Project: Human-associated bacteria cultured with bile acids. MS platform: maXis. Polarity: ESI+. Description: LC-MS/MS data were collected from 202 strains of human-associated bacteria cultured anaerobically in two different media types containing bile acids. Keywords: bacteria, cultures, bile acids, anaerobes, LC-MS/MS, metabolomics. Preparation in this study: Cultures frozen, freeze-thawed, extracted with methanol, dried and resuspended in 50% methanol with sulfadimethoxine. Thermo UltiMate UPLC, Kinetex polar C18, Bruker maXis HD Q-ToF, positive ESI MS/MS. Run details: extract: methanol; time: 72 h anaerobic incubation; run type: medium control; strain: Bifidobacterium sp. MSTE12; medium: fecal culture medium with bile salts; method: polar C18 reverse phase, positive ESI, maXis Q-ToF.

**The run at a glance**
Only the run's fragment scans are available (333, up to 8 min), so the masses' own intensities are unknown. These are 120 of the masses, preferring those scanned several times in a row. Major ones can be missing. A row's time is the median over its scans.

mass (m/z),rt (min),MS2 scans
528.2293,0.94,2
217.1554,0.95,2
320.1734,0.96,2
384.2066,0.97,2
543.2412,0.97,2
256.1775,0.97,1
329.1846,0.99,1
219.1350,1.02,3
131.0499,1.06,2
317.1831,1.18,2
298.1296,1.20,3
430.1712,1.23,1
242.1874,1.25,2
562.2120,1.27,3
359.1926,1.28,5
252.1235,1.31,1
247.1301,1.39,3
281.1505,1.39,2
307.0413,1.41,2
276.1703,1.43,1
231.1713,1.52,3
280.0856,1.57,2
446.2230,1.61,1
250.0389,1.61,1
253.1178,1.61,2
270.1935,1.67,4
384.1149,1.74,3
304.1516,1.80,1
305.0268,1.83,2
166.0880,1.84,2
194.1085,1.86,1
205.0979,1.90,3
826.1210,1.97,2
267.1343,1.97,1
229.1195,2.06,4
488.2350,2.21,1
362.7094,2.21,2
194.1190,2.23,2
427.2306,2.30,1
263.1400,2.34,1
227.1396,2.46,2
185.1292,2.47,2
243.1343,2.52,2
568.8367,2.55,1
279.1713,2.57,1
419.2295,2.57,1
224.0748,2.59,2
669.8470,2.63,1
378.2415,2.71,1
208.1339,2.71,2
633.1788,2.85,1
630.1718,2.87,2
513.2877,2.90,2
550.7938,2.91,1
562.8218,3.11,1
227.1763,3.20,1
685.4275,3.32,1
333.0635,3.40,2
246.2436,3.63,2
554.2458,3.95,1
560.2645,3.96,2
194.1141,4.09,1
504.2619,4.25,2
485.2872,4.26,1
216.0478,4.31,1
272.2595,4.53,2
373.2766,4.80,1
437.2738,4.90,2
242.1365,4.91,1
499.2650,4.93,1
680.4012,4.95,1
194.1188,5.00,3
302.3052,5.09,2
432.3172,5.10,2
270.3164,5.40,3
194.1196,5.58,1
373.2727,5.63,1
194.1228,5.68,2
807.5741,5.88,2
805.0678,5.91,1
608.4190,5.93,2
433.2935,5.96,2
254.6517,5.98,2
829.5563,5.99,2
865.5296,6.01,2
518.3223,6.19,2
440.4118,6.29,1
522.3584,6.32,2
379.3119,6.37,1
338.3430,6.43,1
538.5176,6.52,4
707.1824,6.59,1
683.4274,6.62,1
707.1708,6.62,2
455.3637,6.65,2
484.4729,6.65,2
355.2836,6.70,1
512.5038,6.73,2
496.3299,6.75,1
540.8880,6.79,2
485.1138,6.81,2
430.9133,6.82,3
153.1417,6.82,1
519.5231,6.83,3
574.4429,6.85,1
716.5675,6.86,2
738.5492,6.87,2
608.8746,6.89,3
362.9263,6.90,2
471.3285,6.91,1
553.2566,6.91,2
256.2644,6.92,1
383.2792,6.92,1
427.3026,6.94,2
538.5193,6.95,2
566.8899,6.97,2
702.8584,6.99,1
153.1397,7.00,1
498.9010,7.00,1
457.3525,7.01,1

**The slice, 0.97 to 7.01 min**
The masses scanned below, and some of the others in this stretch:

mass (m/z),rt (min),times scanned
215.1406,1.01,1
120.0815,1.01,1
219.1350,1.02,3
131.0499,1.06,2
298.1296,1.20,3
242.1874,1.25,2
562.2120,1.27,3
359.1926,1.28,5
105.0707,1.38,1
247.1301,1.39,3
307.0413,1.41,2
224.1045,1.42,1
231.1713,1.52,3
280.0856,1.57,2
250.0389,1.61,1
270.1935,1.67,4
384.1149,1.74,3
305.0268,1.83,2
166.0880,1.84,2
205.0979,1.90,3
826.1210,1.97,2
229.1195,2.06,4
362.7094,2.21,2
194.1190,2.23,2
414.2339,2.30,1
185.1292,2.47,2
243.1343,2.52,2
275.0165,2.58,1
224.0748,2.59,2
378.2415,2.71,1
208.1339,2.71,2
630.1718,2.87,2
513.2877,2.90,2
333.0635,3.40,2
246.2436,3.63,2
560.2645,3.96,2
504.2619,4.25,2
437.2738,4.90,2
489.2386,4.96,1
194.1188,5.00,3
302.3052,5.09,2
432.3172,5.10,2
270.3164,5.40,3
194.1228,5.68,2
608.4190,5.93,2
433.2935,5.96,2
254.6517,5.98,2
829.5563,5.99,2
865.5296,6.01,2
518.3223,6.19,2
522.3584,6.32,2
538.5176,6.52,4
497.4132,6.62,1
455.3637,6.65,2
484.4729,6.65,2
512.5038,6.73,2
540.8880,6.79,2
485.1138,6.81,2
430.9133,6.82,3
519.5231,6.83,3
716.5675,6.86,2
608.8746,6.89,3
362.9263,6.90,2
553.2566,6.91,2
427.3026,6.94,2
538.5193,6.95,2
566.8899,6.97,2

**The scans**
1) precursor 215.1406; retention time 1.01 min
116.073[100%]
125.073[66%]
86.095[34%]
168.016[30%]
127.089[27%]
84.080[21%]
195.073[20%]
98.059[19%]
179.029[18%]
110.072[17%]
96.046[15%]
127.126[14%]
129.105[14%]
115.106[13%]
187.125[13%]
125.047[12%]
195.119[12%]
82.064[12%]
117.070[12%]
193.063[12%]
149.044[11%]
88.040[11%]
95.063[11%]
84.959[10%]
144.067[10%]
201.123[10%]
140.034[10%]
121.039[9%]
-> Composition C10H19N2O3+; not identified further. A better scan would help confirm this. Some main peaks are unassigned, so the spectrum may be mixed.

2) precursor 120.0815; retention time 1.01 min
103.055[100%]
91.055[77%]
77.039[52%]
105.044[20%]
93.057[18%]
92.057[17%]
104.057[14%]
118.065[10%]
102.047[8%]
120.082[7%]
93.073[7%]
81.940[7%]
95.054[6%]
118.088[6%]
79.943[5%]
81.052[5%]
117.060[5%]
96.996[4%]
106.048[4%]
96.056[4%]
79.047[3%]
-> Neutral losses: NH3 to 103.055. Composition C8H10N+; not identified further. A better scan would help confirm this.

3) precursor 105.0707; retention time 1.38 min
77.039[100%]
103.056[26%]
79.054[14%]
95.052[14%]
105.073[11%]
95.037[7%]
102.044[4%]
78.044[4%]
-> Neutral losses: C2H4 to 77.039. Low-mass fragments fit 79.054 C6H7+, 77.039 C6H5+. Formula: undetermined. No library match.

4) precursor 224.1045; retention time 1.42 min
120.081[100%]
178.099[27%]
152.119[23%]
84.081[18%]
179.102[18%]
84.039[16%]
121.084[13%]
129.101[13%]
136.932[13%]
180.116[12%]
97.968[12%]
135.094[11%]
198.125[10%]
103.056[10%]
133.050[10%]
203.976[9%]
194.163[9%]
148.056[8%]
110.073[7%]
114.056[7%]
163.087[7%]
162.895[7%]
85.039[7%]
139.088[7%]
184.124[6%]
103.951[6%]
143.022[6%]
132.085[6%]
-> Neutral losses: CH2O2 to 178.099. Low-mass fragments fit 120.081 C8H10N+, 85.039 C3H5N2O+, 84.081 C5H10N+. Often a marker: 120.081 (phenylalanine immonium), 84.081 (lysine or pipecolate immonium); isomers are possible. Ranked ion formulas (unconfirmed): C8H19NO4P+, score 0.30. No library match.

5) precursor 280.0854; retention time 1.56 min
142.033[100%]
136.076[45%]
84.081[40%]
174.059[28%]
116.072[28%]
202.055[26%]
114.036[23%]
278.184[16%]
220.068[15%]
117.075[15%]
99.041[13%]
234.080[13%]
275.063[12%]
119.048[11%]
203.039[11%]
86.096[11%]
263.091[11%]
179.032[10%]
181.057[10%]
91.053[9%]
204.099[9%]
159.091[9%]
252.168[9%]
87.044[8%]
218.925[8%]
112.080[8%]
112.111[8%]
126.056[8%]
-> Neutral losses: CH2O2 to 234.080. C10H18NO6S+; most likely C10H17NO6S as [M+H]+. No structure assigned. Estimated probability 0.92. Likely class: Carboxylic acids and derivatives. A better scan would help confirm this.
Chance of each structure for C10H17NO6S [M+H]+:
COC(=O)CCC(NC(CS)C(=O)O)C(=O)OC (in silico), p=0.19
O=C(O)CCCC(NC(CCS)C(=O)O)C(=O)O, p=0.03
not listed, p=0.78

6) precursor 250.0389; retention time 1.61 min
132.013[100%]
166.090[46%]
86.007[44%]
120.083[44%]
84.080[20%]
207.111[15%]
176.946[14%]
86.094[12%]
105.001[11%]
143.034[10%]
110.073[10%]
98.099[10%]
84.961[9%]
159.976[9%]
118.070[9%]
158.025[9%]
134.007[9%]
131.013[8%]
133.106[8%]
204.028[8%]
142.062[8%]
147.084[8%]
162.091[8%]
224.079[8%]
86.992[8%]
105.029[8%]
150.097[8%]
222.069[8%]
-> Ion formula probably C8H12NO6S+. A better scan would help confirm this.

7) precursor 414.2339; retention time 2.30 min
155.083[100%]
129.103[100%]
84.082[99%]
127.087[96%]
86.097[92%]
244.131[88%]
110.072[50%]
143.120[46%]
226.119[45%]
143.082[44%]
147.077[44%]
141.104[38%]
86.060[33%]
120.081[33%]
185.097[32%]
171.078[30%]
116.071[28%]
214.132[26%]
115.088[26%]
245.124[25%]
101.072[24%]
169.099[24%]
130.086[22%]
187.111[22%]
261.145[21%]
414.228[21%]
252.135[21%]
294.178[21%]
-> C18H32N5O6+; most likely C18H31N5O6 as [M+H]+. No structure assigned. Estimated probability 0.88. Likely class: Polypeptides. A better scan would help confirm this.

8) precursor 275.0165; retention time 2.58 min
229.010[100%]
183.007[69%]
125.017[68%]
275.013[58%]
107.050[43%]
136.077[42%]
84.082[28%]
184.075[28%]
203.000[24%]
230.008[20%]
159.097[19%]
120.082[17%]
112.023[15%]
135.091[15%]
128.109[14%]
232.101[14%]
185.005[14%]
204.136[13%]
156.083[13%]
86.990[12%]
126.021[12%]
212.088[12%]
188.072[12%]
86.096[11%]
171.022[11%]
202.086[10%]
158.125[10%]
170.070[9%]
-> Neutral losses: CH2O2 to 229.010. Low-mass fragments fit 107.050 C7H7O+. Formula: undetermined. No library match.

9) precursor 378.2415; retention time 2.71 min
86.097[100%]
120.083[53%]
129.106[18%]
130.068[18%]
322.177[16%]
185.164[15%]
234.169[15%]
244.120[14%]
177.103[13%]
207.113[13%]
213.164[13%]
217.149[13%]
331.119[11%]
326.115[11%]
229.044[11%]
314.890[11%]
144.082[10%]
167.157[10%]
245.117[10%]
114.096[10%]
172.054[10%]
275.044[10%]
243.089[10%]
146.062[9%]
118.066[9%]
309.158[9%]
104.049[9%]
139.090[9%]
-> Neutral losses: C4H8 to 322.177. Composition C20H32N3O4+; not identified further. A better scan would help confirm this.

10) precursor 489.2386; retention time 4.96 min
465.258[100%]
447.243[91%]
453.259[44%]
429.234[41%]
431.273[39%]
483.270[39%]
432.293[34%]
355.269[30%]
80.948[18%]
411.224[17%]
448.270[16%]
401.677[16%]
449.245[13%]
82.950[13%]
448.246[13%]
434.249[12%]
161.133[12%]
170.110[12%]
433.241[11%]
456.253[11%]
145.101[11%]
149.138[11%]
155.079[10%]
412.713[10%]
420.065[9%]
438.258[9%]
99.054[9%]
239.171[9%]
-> Low-mass fragments fit 161.133 C12H17+, 145.101 C11H13+. Formula: undetermined. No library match.

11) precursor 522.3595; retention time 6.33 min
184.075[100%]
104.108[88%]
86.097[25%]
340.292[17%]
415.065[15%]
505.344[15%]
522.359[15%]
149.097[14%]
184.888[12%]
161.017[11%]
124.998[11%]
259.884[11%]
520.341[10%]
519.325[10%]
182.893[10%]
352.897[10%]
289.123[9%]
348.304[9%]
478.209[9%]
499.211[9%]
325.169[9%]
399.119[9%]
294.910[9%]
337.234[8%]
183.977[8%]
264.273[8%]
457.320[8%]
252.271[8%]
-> Low-mass fragments fit 104.108 C5H14NO+, 86.097 C5H12N+. Often a marker: 104.108 (choline); isomers are possible. Formula: undetermined. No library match.

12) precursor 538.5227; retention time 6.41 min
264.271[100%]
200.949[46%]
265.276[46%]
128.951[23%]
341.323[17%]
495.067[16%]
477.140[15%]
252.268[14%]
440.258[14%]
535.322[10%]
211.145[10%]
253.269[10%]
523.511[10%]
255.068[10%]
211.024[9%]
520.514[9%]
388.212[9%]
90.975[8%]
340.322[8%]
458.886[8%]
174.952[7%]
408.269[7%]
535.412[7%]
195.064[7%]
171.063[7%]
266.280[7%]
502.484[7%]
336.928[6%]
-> Composition C34H68NO3+; not identified further. A better scan would help confirm this. Some main peaks are unassigned, so the spectrum may be mixed.

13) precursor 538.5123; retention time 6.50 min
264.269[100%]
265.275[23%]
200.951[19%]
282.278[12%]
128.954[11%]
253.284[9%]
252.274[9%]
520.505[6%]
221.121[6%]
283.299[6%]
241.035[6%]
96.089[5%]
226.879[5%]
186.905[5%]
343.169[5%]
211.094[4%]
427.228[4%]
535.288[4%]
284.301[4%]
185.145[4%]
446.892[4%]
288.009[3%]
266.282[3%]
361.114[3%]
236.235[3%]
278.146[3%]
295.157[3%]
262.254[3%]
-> Ranked ion formulas (unconfirmed): C36H64N3+, score 0.09. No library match.

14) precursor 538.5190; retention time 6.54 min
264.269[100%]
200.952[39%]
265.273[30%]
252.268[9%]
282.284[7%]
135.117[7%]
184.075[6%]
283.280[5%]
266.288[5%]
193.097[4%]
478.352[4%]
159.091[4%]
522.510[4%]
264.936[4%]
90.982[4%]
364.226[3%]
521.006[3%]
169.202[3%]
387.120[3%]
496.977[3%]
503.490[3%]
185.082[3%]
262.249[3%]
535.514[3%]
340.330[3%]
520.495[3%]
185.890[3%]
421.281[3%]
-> A weak lead: Cer 34:1;O2, C34H67NO3, [M+H]+. A better scan would help confirm this. Estimated probability 0.52.

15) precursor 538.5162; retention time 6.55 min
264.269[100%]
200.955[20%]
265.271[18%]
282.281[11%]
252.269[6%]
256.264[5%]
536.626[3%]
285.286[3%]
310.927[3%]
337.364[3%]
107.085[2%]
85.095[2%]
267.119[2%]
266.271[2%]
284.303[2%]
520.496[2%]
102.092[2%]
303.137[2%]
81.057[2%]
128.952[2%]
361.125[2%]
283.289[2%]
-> A weak lead: Cer 34:1;O2, C34H67NO3, [M+H]+. A better scan would help confirm this. Estimated probability 0.51.

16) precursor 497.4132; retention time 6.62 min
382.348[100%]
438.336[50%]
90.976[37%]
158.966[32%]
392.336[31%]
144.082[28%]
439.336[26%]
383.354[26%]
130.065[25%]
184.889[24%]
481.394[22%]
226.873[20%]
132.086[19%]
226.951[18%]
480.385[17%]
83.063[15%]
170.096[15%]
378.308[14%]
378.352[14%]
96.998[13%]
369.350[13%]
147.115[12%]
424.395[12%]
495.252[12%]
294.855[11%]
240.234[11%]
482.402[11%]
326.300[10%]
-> Neutral losses: NH3 to 480.385. Low-mass fragments fit 170.096 C12H12N+, 130.065 C9H8N+. Often a marker: 130.065 (indole methylene); isomers are possible. Formula: undetermined. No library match.

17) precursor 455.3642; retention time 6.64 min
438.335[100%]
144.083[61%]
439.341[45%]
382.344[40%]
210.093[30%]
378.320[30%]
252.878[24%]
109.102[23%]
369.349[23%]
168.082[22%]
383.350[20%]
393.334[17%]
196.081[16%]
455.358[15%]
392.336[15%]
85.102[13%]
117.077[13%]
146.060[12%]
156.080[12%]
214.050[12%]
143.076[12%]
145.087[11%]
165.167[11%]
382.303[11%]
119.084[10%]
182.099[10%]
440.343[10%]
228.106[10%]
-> Ion formula probably C29H47N2O2+. A better scan would help confirm this.

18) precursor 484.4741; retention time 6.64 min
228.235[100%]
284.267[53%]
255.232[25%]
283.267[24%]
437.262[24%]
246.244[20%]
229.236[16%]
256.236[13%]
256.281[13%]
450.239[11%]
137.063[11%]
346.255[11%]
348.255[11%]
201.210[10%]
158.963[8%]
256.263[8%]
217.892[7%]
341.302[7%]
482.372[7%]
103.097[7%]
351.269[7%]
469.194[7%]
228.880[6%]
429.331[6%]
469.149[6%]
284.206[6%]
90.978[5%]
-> Composition C30H62NO3+; not identified further. A better scan would help confirm this. Some main peaks are unassigned, so the spectrum may be mixed.

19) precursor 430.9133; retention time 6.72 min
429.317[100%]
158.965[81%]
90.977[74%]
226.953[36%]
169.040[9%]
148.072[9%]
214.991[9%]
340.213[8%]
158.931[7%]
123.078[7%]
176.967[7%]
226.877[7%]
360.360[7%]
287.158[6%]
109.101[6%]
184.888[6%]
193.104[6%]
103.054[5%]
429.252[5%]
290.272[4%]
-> Reads as salt cluster ion. Estimated probability 0.80.

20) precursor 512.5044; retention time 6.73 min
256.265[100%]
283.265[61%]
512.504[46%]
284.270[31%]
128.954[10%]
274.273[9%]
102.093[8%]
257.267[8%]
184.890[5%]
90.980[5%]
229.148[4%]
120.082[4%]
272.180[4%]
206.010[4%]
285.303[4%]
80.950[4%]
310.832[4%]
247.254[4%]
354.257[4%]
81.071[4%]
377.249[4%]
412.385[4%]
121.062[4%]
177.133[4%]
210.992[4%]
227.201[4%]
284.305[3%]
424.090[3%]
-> Composition C32H66NO3+; not identified further. A better scan would help confirm this.

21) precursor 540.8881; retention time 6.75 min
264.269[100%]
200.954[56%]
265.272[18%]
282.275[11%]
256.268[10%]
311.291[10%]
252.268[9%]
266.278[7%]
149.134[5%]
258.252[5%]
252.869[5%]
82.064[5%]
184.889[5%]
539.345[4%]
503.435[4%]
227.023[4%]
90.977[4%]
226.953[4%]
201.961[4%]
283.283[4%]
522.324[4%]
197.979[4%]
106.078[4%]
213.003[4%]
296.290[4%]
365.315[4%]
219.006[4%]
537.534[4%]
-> Reads as inorganic or metal-containing ion. A better scan would help confirm this. Estimated probability 0.68.

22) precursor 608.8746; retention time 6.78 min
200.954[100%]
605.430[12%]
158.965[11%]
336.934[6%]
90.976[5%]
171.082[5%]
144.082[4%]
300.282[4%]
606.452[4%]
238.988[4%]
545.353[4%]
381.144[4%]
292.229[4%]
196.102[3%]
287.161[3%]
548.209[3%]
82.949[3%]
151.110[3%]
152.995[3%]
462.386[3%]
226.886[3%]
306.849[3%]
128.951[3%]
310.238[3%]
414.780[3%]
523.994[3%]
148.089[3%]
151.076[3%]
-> Reads as inorganic or metal-containing ion. A better scan would help confirm this. Estimated probability 0.74.

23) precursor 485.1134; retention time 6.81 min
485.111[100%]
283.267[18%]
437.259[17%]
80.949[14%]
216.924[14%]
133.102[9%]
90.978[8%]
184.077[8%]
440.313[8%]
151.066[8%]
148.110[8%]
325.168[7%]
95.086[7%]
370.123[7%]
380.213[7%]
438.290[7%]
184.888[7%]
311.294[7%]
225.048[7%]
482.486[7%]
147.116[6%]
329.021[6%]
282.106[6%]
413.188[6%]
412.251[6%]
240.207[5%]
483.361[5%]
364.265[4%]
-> Low-mass fragments fit 147.116 C11H15+, 133.102 C10H13+, 95.086 C7H11+. Formula: undetermined. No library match.

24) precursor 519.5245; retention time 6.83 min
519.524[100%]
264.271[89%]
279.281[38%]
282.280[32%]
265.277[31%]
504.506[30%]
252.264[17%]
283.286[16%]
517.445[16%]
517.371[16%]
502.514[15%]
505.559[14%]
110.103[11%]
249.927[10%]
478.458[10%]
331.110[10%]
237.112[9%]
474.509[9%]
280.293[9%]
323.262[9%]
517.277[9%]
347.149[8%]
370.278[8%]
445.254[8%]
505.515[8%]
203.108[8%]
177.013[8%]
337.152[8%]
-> Formula: undetermined. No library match.

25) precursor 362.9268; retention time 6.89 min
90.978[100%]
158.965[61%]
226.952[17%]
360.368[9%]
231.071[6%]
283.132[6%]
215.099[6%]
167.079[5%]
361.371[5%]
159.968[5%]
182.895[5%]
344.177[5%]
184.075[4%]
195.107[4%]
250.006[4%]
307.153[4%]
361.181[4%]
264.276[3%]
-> Reads as salt cluster ion. Estimated probability 0.80.

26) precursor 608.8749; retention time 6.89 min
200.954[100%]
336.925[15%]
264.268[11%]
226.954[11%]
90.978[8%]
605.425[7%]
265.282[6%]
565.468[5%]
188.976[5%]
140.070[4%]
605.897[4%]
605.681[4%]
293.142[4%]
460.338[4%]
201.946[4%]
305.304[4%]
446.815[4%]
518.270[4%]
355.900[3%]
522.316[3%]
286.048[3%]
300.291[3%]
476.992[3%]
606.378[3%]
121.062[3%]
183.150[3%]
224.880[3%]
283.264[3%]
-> Reads as inorganic or metal-containing ion. A better scan would help confirm this. Estimated probability 0.75.

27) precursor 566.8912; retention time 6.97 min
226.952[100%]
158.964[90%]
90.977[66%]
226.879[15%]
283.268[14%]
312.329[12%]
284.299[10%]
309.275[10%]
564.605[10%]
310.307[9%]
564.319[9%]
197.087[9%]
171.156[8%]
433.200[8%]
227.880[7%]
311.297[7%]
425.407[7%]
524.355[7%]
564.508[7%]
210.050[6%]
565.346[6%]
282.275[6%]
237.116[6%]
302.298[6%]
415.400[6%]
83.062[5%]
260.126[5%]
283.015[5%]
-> Reads as salt cluster ion. A better scan would help confirm this. Estimated probability 0.79.

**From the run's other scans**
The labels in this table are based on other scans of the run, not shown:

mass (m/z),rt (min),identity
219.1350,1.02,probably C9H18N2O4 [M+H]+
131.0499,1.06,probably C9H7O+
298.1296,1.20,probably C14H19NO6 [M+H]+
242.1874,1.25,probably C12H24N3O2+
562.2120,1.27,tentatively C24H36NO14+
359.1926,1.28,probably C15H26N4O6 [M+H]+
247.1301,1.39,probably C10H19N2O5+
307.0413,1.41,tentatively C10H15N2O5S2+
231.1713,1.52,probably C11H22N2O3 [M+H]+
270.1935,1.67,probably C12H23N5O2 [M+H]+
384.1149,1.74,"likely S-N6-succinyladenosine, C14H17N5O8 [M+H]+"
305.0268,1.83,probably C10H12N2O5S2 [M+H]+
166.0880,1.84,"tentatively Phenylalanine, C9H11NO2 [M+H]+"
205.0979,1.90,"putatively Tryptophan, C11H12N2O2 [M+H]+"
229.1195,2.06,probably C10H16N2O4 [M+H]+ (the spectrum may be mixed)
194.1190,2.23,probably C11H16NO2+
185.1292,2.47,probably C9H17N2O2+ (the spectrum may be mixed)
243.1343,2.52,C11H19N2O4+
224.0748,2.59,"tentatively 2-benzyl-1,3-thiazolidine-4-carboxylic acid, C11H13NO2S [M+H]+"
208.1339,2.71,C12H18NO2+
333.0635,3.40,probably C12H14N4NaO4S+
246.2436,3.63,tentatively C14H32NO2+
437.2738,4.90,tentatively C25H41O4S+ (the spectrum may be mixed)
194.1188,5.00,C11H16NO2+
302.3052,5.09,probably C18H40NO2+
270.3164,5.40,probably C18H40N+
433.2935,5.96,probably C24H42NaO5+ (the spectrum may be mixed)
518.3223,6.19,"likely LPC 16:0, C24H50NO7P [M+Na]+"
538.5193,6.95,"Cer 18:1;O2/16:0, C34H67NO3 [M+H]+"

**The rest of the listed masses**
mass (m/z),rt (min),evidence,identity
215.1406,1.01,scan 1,probably C10H19N2O3+ (the spectrum may be mixed)
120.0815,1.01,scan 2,probably C8H10N+
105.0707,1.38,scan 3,not assigned
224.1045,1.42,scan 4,not assigned
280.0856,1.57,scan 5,probably C10H17NO6S [M+H]+
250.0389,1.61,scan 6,tentatively C8H12NO6S+
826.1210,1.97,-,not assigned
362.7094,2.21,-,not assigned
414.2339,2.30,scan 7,probably C18H31N5O6 [M+H]+
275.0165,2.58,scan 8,not assigned
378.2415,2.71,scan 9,probably C20H32N3O4+
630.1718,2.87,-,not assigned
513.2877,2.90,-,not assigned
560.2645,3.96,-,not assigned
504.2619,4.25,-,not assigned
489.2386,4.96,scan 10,not assigned
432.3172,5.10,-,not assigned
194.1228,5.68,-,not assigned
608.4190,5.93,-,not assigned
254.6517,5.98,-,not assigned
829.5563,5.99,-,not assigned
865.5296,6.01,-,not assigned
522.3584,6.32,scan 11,not assigned
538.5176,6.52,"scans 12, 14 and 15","tentatively Cer 34:1;O2, C34H67NO3 [M+H]+"
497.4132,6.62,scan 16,not assigned
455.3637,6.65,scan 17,tentatively C29H47N2O2+
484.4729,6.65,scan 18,probably C30H62NO3+ (the spectrum may be mixed)
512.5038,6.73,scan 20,probably C32H66NO3+
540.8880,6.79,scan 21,probably an inorganic or metal-containing ion
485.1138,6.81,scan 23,not assigned
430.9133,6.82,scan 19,probably a salt cluster ion
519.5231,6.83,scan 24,not assigned
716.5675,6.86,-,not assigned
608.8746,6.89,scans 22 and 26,probably an inorganic or metal-containing ion
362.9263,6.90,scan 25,probably a salt cluster ion
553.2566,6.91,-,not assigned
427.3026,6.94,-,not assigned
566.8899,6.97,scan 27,probably a salt cluster ion